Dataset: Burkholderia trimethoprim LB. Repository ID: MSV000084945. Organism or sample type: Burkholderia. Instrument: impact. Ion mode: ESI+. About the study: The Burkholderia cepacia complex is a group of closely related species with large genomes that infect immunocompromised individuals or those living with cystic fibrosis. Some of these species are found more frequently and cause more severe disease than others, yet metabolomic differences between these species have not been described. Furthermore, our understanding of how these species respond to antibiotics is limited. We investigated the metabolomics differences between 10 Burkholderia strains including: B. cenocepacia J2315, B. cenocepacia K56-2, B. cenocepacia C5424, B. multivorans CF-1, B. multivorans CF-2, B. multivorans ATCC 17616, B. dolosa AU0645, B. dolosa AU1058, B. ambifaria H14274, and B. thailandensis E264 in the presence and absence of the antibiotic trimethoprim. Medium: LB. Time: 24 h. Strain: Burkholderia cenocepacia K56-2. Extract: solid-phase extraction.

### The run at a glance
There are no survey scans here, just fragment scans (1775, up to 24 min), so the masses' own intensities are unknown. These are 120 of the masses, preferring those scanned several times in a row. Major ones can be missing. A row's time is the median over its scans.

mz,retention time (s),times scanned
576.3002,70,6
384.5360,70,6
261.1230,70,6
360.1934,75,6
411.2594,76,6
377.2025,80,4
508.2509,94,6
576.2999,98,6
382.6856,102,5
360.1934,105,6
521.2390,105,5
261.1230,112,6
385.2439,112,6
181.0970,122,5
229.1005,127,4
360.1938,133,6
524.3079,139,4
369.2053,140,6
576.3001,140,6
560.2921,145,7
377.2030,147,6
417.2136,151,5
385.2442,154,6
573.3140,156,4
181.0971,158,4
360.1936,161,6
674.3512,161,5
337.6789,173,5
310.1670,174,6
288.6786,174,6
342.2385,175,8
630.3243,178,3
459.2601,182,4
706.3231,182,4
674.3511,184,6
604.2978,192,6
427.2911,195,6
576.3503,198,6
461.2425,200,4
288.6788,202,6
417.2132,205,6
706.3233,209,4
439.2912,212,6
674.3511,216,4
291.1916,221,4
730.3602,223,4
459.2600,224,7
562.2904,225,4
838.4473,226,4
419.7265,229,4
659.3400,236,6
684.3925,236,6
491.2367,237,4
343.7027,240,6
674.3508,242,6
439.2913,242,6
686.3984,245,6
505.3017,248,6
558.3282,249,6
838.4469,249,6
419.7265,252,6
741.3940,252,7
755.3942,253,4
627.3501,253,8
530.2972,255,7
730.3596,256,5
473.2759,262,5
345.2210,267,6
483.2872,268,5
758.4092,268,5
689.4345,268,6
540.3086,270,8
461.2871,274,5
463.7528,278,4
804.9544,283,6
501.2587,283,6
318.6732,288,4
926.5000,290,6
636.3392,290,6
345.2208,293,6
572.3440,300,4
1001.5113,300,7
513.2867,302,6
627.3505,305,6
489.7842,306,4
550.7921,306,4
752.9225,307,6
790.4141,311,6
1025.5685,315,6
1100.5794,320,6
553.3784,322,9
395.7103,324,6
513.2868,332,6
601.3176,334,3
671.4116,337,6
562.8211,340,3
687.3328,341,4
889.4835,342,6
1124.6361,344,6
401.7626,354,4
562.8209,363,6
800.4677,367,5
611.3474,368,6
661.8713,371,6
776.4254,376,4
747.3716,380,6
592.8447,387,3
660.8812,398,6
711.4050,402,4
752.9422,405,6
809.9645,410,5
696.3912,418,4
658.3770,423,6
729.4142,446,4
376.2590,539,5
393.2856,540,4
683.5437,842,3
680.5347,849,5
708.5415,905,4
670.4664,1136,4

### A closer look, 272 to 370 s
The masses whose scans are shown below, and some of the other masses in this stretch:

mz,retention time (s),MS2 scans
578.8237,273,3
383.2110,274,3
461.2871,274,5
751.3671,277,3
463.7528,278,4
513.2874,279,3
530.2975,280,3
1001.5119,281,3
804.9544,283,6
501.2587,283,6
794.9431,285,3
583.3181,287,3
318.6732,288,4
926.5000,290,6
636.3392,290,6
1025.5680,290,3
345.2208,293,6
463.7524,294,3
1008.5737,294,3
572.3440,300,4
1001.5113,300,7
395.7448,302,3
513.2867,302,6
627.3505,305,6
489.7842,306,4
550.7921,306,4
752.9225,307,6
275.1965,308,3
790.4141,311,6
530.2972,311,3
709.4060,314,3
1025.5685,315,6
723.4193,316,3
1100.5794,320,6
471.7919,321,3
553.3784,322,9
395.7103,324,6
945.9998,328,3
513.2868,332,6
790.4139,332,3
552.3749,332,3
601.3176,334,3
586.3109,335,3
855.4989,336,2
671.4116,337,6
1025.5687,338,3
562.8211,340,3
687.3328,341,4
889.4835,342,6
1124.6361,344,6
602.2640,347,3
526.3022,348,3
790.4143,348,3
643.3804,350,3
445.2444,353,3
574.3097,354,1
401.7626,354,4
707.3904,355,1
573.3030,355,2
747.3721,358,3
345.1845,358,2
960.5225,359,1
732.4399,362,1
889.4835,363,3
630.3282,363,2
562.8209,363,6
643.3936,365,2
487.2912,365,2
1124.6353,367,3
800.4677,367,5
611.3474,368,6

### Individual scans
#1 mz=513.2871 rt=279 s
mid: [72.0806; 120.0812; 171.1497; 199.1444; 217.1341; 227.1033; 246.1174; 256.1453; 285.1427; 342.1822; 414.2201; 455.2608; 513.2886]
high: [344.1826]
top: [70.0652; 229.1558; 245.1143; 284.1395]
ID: Low-mass fragments fit 171.1497 C9H19N2O+, 72.0806 C4H10N+, 70.0652 C4H8N+. Commonly read as 70.0652 (proline immonium), though other structures fit.

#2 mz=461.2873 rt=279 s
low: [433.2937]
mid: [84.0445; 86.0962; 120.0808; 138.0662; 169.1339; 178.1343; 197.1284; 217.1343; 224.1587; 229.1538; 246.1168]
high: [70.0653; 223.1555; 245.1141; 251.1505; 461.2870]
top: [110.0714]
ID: Low-mass fragments fit 169.1339 C9H17N2O+, 86.0962 C5H12N+, 84.0445 C4H6NO+, 70.0653 C4H8N+. Commonly read as 70.0653 (proline immonium), though other structures fit.

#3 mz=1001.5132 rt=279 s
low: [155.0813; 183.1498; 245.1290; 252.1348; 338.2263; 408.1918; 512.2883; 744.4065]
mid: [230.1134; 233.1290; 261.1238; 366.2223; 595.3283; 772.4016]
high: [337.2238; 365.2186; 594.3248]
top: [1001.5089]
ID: Tentatively CCC(C)C(NC(=O)C1CCCN1C(=O)CNC(=O)C1CCCN1C(=O)C(Cc1ccccc1)NC(=O)C1CCCN1C(=O)C(N)Cc1ccc(O)cc1)C(=O)N1CCCC1C(=O)NC(CC(N)=O)C(=O)O or a related isomer (C50H68N10O12, [M+H]+). (p = 0.51).
Peaks:
- 155.0813 = C7H11N2O2+
- 233.1290 = C13H17N2O2+
- 245.1290 = C14H17N2O2+
- 252.1348 = C12H18N3O3+
- 261.1238 = C14H17N2O3+
- 337.2238 = C17H29N4O3+
- 1001.5089 = precursor
Structure candidates for C50H68N10O12 [M+H]+, most likely first:
- CCC(C)C(NC(=O)C1CCCN1C(=O)CNC(=O)C1CCCN1C(=O)C(Cc1ccccc1)NC(=O)C1CCCN1C(=O)C(N)Cc1ccc(O)cc1)C(=O)N1CCCC1C(=O)NC(CC(N)=O)C(=O)O 0.38
- something else 0.62

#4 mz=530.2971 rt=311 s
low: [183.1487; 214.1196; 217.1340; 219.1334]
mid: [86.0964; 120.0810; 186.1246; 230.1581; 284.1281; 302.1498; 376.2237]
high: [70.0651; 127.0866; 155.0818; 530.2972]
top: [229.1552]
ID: C27H40N5O6+; most likely C27H39N5O6 as [M+H]+. No structure assigned. (p = 0.98).
Peaks:
- 70.0651 = C4H8N+
- 86.0964 = C5H12N+
- 127.0866 = C6H11N2O+
- 155.0818 = C7H11N2O2+
- 219.1334 = C9H19N2O4+
- 229.1552 = C11H21N2O3+
- 284.1281 = C17H18NO3+
- 302.1498 = C16H20N3O3+
- 530.2972 = precursor
Structure candidates for C27H39N5O6 [M+H]+, most likely first:
- CCC(C)C(NC(=O)C1CCCN1C(=O)C(Cc1ccccc1)NC(=O)C1CCCN1C(=O)CN)C(=O)O 0.49
- CC(C)CC(NC(=O)C1CCCN1C(=O)C(Cc1ccccc1)NC(=O)C1CCCN1C(=O)CN)C(=O)O 0.21
- something else 0.30

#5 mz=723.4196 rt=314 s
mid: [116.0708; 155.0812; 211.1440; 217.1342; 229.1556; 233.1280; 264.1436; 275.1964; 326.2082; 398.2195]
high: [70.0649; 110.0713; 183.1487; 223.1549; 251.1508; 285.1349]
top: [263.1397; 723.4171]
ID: C37H55N8O7+; most likely C37H54N8O7 as [M+H]+. No structure assigned. (p = 0.94).
Peaks:
- 70.0649 = C4H8N+
- 110.0713 = C5H8N3+
- 116.0708 = C5H10NO2+
- 155.0812 = C7H11N2O2+
- 211.1440 = C11H19N2O2+
- 217.1342 = C13H17N2O+
- 223.1549 = C11H19N4O+
- 233.1280 = C13H17N2O2+
- 251.1508 = C12H19N4O2+
- 263.1397 = C14H19N2O3+
- 285.1349 = C15H17N4O2+
- 723.4171 = precursor

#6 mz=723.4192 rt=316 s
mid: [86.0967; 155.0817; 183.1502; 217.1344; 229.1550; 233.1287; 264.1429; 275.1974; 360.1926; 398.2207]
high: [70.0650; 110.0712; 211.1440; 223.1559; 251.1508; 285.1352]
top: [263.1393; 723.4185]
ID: C37H55N8O7+; most likely C37H54N8O7 as [M+H]+. No structure assigned. (p = 0.96).
Peaks:
- 70.0650 = C4H8N+
- 86.0967 = C5H12N+
- 110.0712 = C5H8N3+
- 155.0817 = C7H11N2O2+
- 211.1440 = C11H19N2O2+
- 223.1559 = C11H19N4O+
- 229.1550 = C11H21N2O3+
- 233.1287 = C13H17N2O2+
- 251.1508 = C12H19N4O2+
- 263.1393 = C14H19N2O3+
- 285.1352 = C15H17N4O2+
- 723.4185 = precursor

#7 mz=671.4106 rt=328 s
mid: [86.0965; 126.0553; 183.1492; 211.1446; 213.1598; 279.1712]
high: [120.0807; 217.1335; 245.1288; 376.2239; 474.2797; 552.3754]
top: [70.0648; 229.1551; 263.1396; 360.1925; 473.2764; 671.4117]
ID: Tentatively CC(C)CC(NC(=O)C(Cc1ccccc1)NC(=O)C1CCCN1C(=O)C1CCCN1C(=O)C(NC(=O)C(N)C(C)C)C(C)C)C(=O)O or a related isomer (C35H54N6O7, [M+H]+). (p = 0.52). Class: Polypeptides.
Peaks:
- 70.0648 = C4H8N+
- 86.0965 = C5H12N+
- 126.0553 = C6H8NO2+
- 211.1446 = C11H19N2O2+
- 213.1598 = C11H21N2O2+
- 217.1335 = C13H17N2O+
- 229.1551 = C11H21N2O3+
- 245.1288 = C14H17N2O2+
- 263.1396 = C14H19N2O3+
- 279.1712 = C15H23N2O3+
- 552.3754 = C28H50N5O6+ loss of C7H5NO
- 671.4117 = precursor
Structure candidates for C35H54N6O7 [M+H]+, most likely first:
- CC(C)CC(NC(=O)C(Cc1ccccc1)NC(=O)C1CCCN1C(=O)C1CCCN1C(=O)C(NC(=O)C(N)C(C)C)C(C)C)C(=O)O 0.42
- CCC(C)C(NC(=O)C(Cc1ccccc1)NC(=O)C1CCCN1C(=O)C1CCCN1C(=O)C(NC(=O)C(N)C(C)C)C(C)C)C(=O)O (in silico) 0.03
- something else 0.55

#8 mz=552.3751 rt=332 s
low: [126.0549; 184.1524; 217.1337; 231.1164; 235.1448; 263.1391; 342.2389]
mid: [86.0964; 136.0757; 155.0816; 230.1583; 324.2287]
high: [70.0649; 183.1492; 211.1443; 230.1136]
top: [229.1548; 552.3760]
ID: C28H50N5O6+; most likely C28H49N5O6 as [M+H]+. No structure assigned. (p = 0.95). Class: Carboxylic acids and derivatives.
Peaks:
- 70.0649 = C4H8N+
- 86.0964 = C5H12N+
- 126.0549 = C6H8NO2+
- 136.0757 = C8H10NO+
- 155.0816 = C7H11N2O2+
- 211.1443 = C11H19N2O2+
- 217.1337 = C13H17N2O+
- 229.1548 = C11H21N2O3+
- 230.1136 = C9H16N3O4+
- 235.1448 = C13H19N2O2+
- 263.1391 = C14H19N2O3+
- 324.2287 = C17H30N3O3+
- 342.2389 = C17H32N3O4+
- 552.3760 = precursor
Structure candidates for C28H49N5O6 [M+H]+, most likely first:
- CC(C)CC(N)C(=O)N1CCCC1C(=O)NC(CC(C)C)C(=O)N1CCCC1C(=O)NC(CC(C)C)C(=O)O 0.23
- CCC(C)C(N)C(=O)N1CCCC1C(=O)NC(C(=O)N1CCCC1C(=O)NC(C(=O)O)C(C)CC)C(C)CC (in silico) 0.08
- something else 0.69

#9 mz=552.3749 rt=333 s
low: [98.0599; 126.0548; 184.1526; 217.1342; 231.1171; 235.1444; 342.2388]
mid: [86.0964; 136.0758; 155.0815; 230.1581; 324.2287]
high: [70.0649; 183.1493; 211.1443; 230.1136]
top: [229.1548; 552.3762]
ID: C28H50N5O6+; most likely C28H49N5O6 as [M+H]+. No structure assigned. (p = 0.95).
Peaks:
- 70.0649 = C4H8N+
- 86.0964 = C5H12N+
- 98.0599 = C5H8NO+
- 126.0548 = C6H8NO2+
- 136.0758 = C8H10NO+
- 155.0815 = C7H11N2O2+
- 211.1443 = C11H19N2O2+
- 217.1342 = C13H17N2O+
- 229.1548 = C11H21N2O3+
- 230.1136 = C9H16N3O4+
- 235.1444 = C13H19N2O2+
- 324.2287 = C17H30N3O3+
- 342.2388 = C17H32N3O4+
- 552.3762 = precursor
Structure candidates for C28H49N5O6 [M+H]+, most likely first:
- CC(C)CC(N)C(=O)N1CCCC1C(=O)NC(CC(C)C)C(=O)N1CCCC1C(=O)NC(CC(C)C)C(=O)O 0.23
- CCC(C)C(N)C(=O)N1CCCC1C(=O)NC(C(=O)N1CCCC1C(=O)NC(C(=O)O)C(C)CC)C(C)CC (in silico) 0.08
- something else 0.69

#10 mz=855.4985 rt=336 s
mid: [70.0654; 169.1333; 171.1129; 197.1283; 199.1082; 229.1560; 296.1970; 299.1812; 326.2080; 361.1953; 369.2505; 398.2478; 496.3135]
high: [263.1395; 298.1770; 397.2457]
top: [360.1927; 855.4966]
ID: C43H67N8O10+; most likely C43H66N8O10 as [M+H]+. No structure assigned. (p = 0.97).
Peaks:
- 70.0654 = C4H8N+
- 169.1333 = C9H17N2O+
- 171.1129 = C8H15N2O2+
- 197.1283 = C10H17N2O2+
- 199.1082 = C9H15N2O3+
- 229.1560 = C14H19N3+•
- 263.1395 = C14H19N2O3+
- 296.1970 = C15H26N3O3+
- 496.3135 = C24H42N5O6+
- 855.4966 = precursor
Structure candidates for C43H66N8O10 [M+H]+, most likely first:
- CC(C)C(NC(=O)C(NC(=O)C1CCCN1C(=O)C(N)C(C)O)C(C)C)C(=O)NC(C(=O)N1CCCC1C(=O)N1CCCC1C(=O)NC(Cc1ccccc1)C(=O)O)C(C)C 0.46
- something else 0.54

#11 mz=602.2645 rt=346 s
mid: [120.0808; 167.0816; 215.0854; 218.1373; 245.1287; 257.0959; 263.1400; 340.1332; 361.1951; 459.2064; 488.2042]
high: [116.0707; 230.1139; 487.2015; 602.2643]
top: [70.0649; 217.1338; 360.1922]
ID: C29H40N5O7S+; most likely C29H39N5O7S as [M+H]+. No structure assigned. (p = 0.98).
Peaks:
- 70.0649 = C4H8N+
- 116.0707 = C5H10NO2+
- 167.0816 = C8H11N2O2+
- 217.1338 = C13H17N2O+
- 230.1139 = C9H16N3O4+
- 245.1287 = C14H17N2O2+
- 459.2064 = C23H31N4O4S+ loss of C6H9NO3
- 602.2643 = precursor
Structure candidates for C29H39N5O7S [M+H]+, most likely first:
- CSCCC(NC(=O)C1CCC(=O)N1)C(=O)N1CCCC1C(=O)NC(Cc1ccccc1)C(=O)N1CCCC1C(=O)O (in silico) 0.17
- something else 0.83

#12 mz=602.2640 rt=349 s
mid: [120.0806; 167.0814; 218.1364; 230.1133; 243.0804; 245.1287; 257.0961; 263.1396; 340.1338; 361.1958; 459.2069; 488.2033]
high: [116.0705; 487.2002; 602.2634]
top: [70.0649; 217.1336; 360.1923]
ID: C29H40N5O7S+; most likely C29H39N5O7S as [M+H]+. No structure assigned. (p = 0.99).
Peaks:
- 70.0649 = C4H8N+
- 116.0705 = C5H10NO2+
- 167.0814 = C8H11N2O2+
- 217.1336 = C13H17N2O+
- 230.1133 = C9H16N3O4+
- 245.1287 = C14H17N2O2+
- 263.1396 = C14H19N2O3+
- 487.2002 = C24H31N4O5S+ loss of C5H9NO2
- 602.2634 = precursor
Structure candidates for C29H39N5O7S [M+H]+, most likely first:
- CSCCC(NC(=O)C1CCC(=O)N1)C(=O)N1CCCC1C(=O)NC(Cc1ccccc1)C(=O)N1CCCC1C(=O)O (in silico) 0.17
- something else 0.83

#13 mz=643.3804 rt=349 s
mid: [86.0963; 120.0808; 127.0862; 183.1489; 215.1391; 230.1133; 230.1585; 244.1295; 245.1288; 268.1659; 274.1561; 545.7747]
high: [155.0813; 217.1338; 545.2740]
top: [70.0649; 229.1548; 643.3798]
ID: C33H51N6O7+; most likely C33H50N6O7 as [M+H]+. No structure assigned. (p = 0.95).
Peaks:
- 70.0649 = C4H8N+
- 86.0963 = C5H12N+
- 127.0862 = C6H11N2O+
- 155.0813 = C7H11N2O2+
- 215.1391 = C10H19N2O3+
- 217.1338 = C13H17N2O+
- 229.1548 = C11H21N2O3+
- 230.1133 = C9H16N3O4+
- 244.1295 = C10H18N3O4+
- 245.1288 = C14H17N2O2+
- 268.1659 = C13H22N3O3+
- 274.1561 = C17H22O3+•
- 643.3798 = precursor

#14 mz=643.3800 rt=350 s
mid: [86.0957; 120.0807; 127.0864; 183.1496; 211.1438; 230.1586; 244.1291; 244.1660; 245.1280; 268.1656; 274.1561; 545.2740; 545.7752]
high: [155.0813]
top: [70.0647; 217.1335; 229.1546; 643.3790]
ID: C33H51N6O7+; most likely C33H50N6O7 as [M+H]+. No structure assigned. (p = 0.95). Class: Polypeptides.
Peaks:
- 70.0647 = C4H8N+
- 86.0957 = C5H12N+
- 127.0864 = C6H11N2O+
- 155.0813 = C7H11N2O2+
- 211.1438 = C11H19N2O2+
- 217.1335 = C13H17N2O+
- 229.1546 = C11H21N2O3+
- 244.1291 = C10H18N3O4+
- 244.1660 = C11H22N3O3+
- 245.1280 = C14H17N2O2+
- 268.1656 = C13H22N3O3+
- 274.1561 = C17H22O3+•
- 643.3790 = precursor

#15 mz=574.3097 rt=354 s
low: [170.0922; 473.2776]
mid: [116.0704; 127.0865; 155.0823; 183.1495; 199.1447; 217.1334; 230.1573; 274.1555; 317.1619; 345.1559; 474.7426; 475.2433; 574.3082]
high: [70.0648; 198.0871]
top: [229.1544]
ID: Best ion formula, uncertain: C25H44N5O10+. The call may need more than this one scan. (p = 0.61).
Peaks:
- 70.0648 = C4H8N+
- 116.0704 = C5H10NO2+
- 127.0865 = C6H11N2O+
- 155.0823 = C7H11N2O2+
- 170.0922 = C7H12N3O2+
- 198.0871 = C8H12N3O3+
- 199.1447 = C10H19N2O2+
- 217.1334 = C13H17N2O+
- 229.1544 = C11H21N2O3+
- 274.1555 = C15H20N3O2+
- 574.3082 = precursor

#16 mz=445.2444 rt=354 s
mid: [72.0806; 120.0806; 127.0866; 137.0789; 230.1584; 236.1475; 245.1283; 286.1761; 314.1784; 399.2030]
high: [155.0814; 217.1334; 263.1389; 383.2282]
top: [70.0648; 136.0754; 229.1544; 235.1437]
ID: Losses from the precursor: C2H6O to 399.2030. Low-mass fragments fit 155.0814 C7H11N2O2+, 136.0754 C8H10NO+, 127.0866 C6H11N2O+, 72.0806 C4H10N+, 70.0648 C4H8N+. Commonly read as 136.0754 (tyrosine immonium), 70.0648 (proline immonium), though other structures fit. Candidate ion formulas, none certain: C23H33N4O5+ 0.32.

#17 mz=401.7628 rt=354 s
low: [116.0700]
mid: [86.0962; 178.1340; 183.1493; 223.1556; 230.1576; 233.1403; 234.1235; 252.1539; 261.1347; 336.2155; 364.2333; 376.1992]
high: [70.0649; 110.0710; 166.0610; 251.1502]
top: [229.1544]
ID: Low-mass fragments fit 110.0710 C5H8N3+, 86.0962 C5H12N+, 70.0649 C4H8N+. Commonly read as 110.0710 (histidine immonium), 70.0649 (proline immonium), though other structures fit.

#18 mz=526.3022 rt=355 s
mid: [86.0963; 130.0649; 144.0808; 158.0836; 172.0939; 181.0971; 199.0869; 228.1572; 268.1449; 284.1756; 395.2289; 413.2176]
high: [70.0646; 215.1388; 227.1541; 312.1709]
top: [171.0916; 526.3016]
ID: Best ion formula, uncertain: C28H40N5O5+. (p = 0.66).
Peaks:
- 70.0646 = C4H8N+
- 86.0963 = C5H12N+
- 130.0649 = C9H8N+
- 144.0808 = C10H10N+
- 158.0836 = C10H10N2+•
- 171.0916 = C11H11N2+
- 181.0971 = C9H13N2O2+
- 199.0869 = C12H11N2O+
- 215.1388 = C10H19N2O3+
- 227.1541 = C15H19N2+
- 268.1449 = C16H18N3O+
- 284.1756 = C17H22N3O+
- 312.1709 = C18H22N3O2+
- 395.2289 = C19H31N4O5+ loss of C9H9N
- 413.2176 = C22H29N4O4+ loss of C6H11NO
- 526.3016 = precursor
Structure candidates for C28H39N5O5 [M+H]+, most likely first:
- CC(C)CC1NC(C(=O)NCC(=O)N2CCCC2C(=O)NC(C(=O)O)C(C)C)Cc2c[nH]c3cccc1c23 (in silico) 0.11
- something else 0.89

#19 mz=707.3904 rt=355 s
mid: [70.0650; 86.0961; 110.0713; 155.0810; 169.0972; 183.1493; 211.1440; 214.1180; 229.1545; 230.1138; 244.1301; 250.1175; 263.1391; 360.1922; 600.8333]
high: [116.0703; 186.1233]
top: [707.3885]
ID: Low-mass fragments fit 169.0972 C8H13N2O2+, 116.0703 C5H10NO2+, 86.0961 C5H12N+, 70.0650 C4H8N+. Commonly read as 70.0650 (proline immonium), though other structures fit.

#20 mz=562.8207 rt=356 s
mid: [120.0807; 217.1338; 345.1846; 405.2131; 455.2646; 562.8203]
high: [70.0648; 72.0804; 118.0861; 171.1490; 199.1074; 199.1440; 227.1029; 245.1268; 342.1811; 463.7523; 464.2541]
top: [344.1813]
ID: Low-mass fragments fit 171.1490 C9H19N2O+, 118.0861 C5H12NO2+, 72.0804 C4H10N+, 70.0648 C4H8N+. Commonly read as 70.0648 (proline immonium), though other structures fit.

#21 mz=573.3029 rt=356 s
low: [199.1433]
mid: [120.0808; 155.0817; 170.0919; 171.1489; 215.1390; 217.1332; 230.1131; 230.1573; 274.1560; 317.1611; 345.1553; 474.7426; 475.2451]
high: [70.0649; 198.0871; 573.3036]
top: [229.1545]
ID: C28H41N6O7+; most likely C28H40N6O7 as [M+H]+. No structure assigned. (p = 0.96).
Peaks:
- 70.0649 = C4H8N+
- 155.0817 = C7H11N2O2+
- 170.0919 = C7H12N3O2+
- 171.1489 = C9H19N2O+
- 198.0871 = C8H12N3O3+
- 199.1433 = C10H19N2O2+
- 215.1390 = C10H19N2O3+
- 217.1332 = C13H17N2O+
- 229.1545 = C11H21N2O3+
- 230.1131 = C9H16N3O4+
- 317.1611 = C16H21N4O3+
- 345.1553 = C17H21N4O4+
- 573.3036 = precursor

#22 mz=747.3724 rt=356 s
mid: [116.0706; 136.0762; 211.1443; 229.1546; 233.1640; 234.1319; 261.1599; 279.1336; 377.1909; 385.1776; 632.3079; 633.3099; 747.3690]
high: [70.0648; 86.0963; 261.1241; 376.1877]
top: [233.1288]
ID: C39H51N6O9+; most likely C39H50N6O9 as [M+H]+. No structure assigned. (p = 0.98).
Peaks:
- 70.0648 = C4H8N+
- 86.0963 = C5H12N+
- 116.0706 = C5H10NO2+
- 136.0762 = C8H10NO+
- 211.1443 = C11H19N2O2+
- 229.1546 = C11H21N2O3+
- 233.1288 = C13H17N2O2+
- 233.1640 = C14H21N2O+
- 261.1241 = C14H17N2O3+
- 261.1599 = C15H21N2O2+
- 632.3079 = C34H42N5O7+ loss of C5H9NO2
- 747.3690 = precursor
Structure candidates for C39H50N6O9 [M+H]+, most likely first:
- CC(C)CC(NC(=O)C(Cc1ccccc1)NC(=O)C1CCC(=O)N1)C(=O)N1CCCC1C(=O)NC(Cc1ccc(O)cc1)C(=O)N1CCCC1C(=O)O (in silico) 0.16
- something else 0.84

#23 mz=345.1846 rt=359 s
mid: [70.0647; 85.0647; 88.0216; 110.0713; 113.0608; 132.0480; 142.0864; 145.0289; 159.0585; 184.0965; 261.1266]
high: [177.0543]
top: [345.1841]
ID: Best ion formula, uncertain: C16H29N2O4S+. (p = 0.53).
Peaks:
- 70.0647 = C4H8N+
- 85.0647 = C5H9O+
- 88.0216 = C3H6NS+
- 132.0480 = C5H10NOS+
- 142.0864 = C7H12NO2+
- 145.0289 = C9H5O2+
- 159.0585 = C6H11N2OS+ loss of C10H18O3
- 177.0543 = C10H9O3+
- 184.0965 = C9H14NO3+ loss of C7H15NOS
- 261.1266 = C11H21N2O3S+ loss of C5H8O
- 345.1841 = precursor
Structure candidates for C16H30N2O5S [M+H-H2O]+, most likely first:
- CC(C)(C)C(=O)OCC(C)(C)C(O)C(=O)NCCC(=O)NCCS 0.09
- CCC(C)C(=O)SCCNC(=O)CCNC(=O)C(O)C(C)(C)CO 0.03
- something else 0.88

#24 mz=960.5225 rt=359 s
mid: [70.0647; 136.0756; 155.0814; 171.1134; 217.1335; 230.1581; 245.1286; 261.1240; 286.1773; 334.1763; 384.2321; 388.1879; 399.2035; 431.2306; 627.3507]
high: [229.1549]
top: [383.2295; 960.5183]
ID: C49H70N9O11+; most likely C49H69N9O11 as [M+H]+. No structure assigned. (p = 0.86).
Peaks:
- 70.0647 = C4H8N+
- 136.0756 = C8H10NO+
- 155.0814 = C7H11N2O2+
- 171.1134 = C8H15N2O2+
- 217.1335 = C13H17N2O+
- 229.1549 = C11H21N2O3+
- 245.1286 = C14H17N2O2+
- 261.1240 = C14H17N2O3+
- 286.1773 = C14H20N7+
- 960.5183 = precursor

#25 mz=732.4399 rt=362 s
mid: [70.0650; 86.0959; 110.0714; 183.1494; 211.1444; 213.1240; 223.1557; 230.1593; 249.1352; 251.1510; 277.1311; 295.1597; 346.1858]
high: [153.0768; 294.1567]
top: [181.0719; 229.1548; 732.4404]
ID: Best ion formula, uncertain: C35H58N9O8+. (p = 0.65).
Peaks:
- 70.0650 = C4H8N+
- 86.0959 = C5H12N+
- 110.0714 = C5H8N3+
- 153.0768 = C6H9N4O+
- 181.0719 = C7H9N4O2+
- 211.1444 = C11H19N2O2+
- 213.1240 = C10H17N2O3+
- 223.1557 = C11H19N4O+
- 229.1548 = C11H21N2O3+
- 732.4404 = precursor

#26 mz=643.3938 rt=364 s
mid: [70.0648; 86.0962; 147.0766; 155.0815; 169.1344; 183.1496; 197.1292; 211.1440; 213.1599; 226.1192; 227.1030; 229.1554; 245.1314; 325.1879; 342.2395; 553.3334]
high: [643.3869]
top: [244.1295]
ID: Low-mass fragments fit 155.0815 C7H11N2O2+, 86.0962 C5H12N+, 70.0648 C4H8N+. Commonly read as 70.0648 (proline immonium), though other structures fit.

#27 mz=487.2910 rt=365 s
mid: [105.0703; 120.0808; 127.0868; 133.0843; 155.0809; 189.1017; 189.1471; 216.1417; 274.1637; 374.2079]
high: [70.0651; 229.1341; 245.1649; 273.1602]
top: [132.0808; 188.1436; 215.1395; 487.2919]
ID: C26H39N4O5+; most likely C26H38N4O5 as [M+H]+. No structure assigned. A better scan would help confirm this. (p = 0.73).
Peaks:
- 70.0651 = C4H8N+
- 105.0703 = C8H9+
- 127.0868 = C6H11N2O+
- 132.0808 = C9H10N+
- 155.0809 = C7H11N2O2+
- 188.1436 = C13H18N+
- 189.1017 = C11H13N2O+
- 215.1395 = C10H19N2O3+
- 229.1341 = C14H17N2O+
- 245.1649 = C15H21N2O+
- 273.1602 = C16H21N2O2+
- 374.2079 = C20H28N3O4+ loss of C6H11NO
- 487.2919 = precursor

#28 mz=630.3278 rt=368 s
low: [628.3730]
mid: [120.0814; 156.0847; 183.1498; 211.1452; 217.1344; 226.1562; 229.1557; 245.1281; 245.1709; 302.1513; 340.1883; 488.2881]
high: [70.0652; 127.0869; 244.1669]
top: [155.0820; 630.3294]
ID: Low-mass fragments fit 127.0869 C6H11N2O+, 70.0652 C4H8N+. Commonly read as 70.0652 (proline immonium), though other structures fit.

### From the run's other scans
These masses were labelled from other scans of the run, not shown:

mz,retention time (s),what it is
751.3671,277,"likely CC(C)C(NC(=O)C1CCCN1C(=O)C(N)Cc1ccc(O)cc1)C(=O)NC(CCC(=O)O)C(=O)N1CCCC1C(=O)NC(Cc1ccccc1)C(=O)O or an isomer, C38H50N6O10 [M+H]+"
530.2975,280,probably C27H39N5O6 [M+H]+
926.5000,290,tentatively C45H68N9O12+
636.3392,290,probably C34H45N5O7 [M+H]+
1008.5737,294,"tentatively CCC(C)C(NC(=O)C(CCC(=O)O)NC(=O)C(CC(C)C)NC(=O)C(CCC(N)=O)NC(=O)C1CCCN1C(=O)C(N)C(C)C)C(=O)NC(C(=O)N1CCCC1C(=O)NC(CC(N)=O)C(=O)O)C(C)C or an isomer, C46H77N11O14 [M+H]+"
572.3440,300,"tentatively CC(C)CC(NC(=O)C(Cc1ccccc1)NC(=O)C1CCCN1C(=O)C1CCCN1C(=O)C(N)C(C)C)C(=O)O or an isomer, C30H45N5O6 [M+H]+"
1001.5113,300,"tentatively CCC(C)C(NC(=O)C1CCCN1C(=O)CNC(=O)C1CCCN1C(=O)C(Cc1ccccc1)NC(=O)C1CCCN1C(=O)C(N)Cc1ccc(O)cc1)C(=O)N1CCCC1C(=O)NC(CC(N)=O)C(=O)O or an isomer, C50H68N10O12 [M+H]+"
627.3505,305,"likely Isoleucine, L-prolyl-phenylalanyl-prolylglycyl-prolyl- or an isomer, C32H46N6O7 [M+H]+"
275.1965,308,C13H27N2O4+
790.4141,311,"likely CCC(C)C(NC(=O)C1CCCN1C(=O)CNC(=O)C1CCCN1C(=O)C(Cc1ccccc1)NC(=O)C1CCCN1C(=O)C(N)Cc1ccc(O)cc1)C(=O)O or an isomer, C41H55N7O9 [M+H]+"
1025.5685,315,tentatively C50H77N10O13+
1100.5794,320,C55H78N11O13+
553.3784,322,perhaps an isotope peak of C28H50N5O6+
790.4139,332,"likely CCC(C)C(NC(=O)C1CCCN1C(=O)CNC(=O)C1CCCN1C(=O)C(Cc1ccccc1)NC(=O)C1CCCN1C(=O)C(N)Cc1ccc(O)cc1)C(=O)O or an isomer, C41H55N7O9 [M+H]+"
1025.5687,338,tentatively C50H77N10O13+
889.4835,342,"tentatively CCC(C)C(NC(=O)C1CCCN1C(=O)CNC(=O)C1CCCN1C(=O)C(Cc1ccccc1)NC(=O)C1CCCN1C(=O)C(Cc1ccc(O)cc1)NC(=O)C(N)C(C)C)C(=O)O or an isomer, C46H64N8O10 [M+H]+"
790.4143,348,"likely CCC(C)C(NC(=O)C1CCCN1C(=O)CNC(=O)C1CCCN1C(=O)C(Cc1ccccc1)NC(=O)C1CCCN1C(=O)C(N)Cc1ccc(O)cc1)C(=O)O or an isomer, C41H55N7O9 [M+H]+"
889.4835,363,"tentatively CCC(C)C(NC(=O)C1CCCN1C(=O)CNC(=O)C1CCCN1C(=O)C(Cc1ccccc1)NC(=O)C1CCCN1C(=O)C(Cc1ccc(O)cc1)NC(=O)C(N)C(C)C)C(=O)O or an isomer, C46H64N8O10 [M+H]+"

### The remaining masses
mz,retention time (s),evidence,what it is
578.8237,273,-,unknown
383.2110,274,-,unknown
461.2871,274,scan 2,unknown
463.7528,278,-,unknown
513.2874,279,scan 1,unknown
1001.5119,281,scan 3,"tentatively CCC(C)C(NC(=O)C1CCCN1C(=O)CNC(=O)C1CCCN1C(=O)C(Cc1ccccc1)NC(=O)C1CCCN1C(=O)C(N)Cc1ccc(O)cc1)C(=O)N1CCCC1C(=O)NC(CC(N)=O)C(=O)O or an isomer, C50H68N10O12 [M+H]+"
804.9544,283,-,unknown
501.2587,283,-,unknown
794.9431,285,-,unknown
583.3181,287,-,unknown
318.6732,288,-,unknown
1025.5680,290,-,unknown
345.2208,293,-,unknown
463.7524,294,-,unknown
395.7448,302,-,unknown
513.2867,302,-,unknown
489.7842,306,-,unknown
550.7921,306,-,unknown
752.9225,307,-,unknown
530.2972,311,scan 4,probably C27H39N5O6 [M+H]+
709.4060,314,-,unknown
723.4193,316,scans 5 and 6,probably C37H54N8O7 [M+H]+
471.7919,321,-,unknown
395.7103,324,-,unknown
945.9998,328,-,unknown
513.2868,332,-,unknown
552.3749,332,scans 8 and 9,probably C28H49N5O6 [M+H]+
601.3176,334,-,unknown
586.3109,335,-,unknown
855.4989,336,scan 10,probably C43H66N8O10 [M+H]+
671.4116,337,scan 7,"tentatively CC(C)CC(NC(=O)C(Cc1ccccc1)NC(=O)C1CCCN1C(=O)C1CCCN1C(=O)C(NC(=O)C(N)C(C)C)C(C)C)C(=O)O or an isomer, C35H54N6O7 [M+H]+"
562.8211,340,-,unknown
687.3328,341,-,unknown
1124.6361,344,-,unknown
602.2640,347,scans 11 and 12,probably C29H39N5O7S [M+H]+
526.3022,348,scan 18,tentatively C28H40N5O5+
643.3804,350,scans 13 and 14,probably C33H50N6O7 [M+H]+
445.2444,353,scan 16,unknown
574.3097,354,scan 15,tentatively C25H44N5O10+
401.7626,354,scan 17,unknown
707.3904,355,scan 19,unknown
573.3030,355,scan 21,probably C28H40N6O7 [M+H]+
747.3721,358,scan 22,probably C39H50N6O9 [M+H]+
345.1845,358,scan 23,tentatively C16H29N2O4S+
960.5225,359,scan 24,probably C49H69N9O11 [M+H]+
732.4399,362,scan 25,tentatively C35H58N9O8+
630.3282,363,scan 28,unknown
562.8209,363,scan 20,unknown
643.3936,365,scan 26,unknown
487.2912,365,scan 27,probably C26H38N4O5 [M+H]+
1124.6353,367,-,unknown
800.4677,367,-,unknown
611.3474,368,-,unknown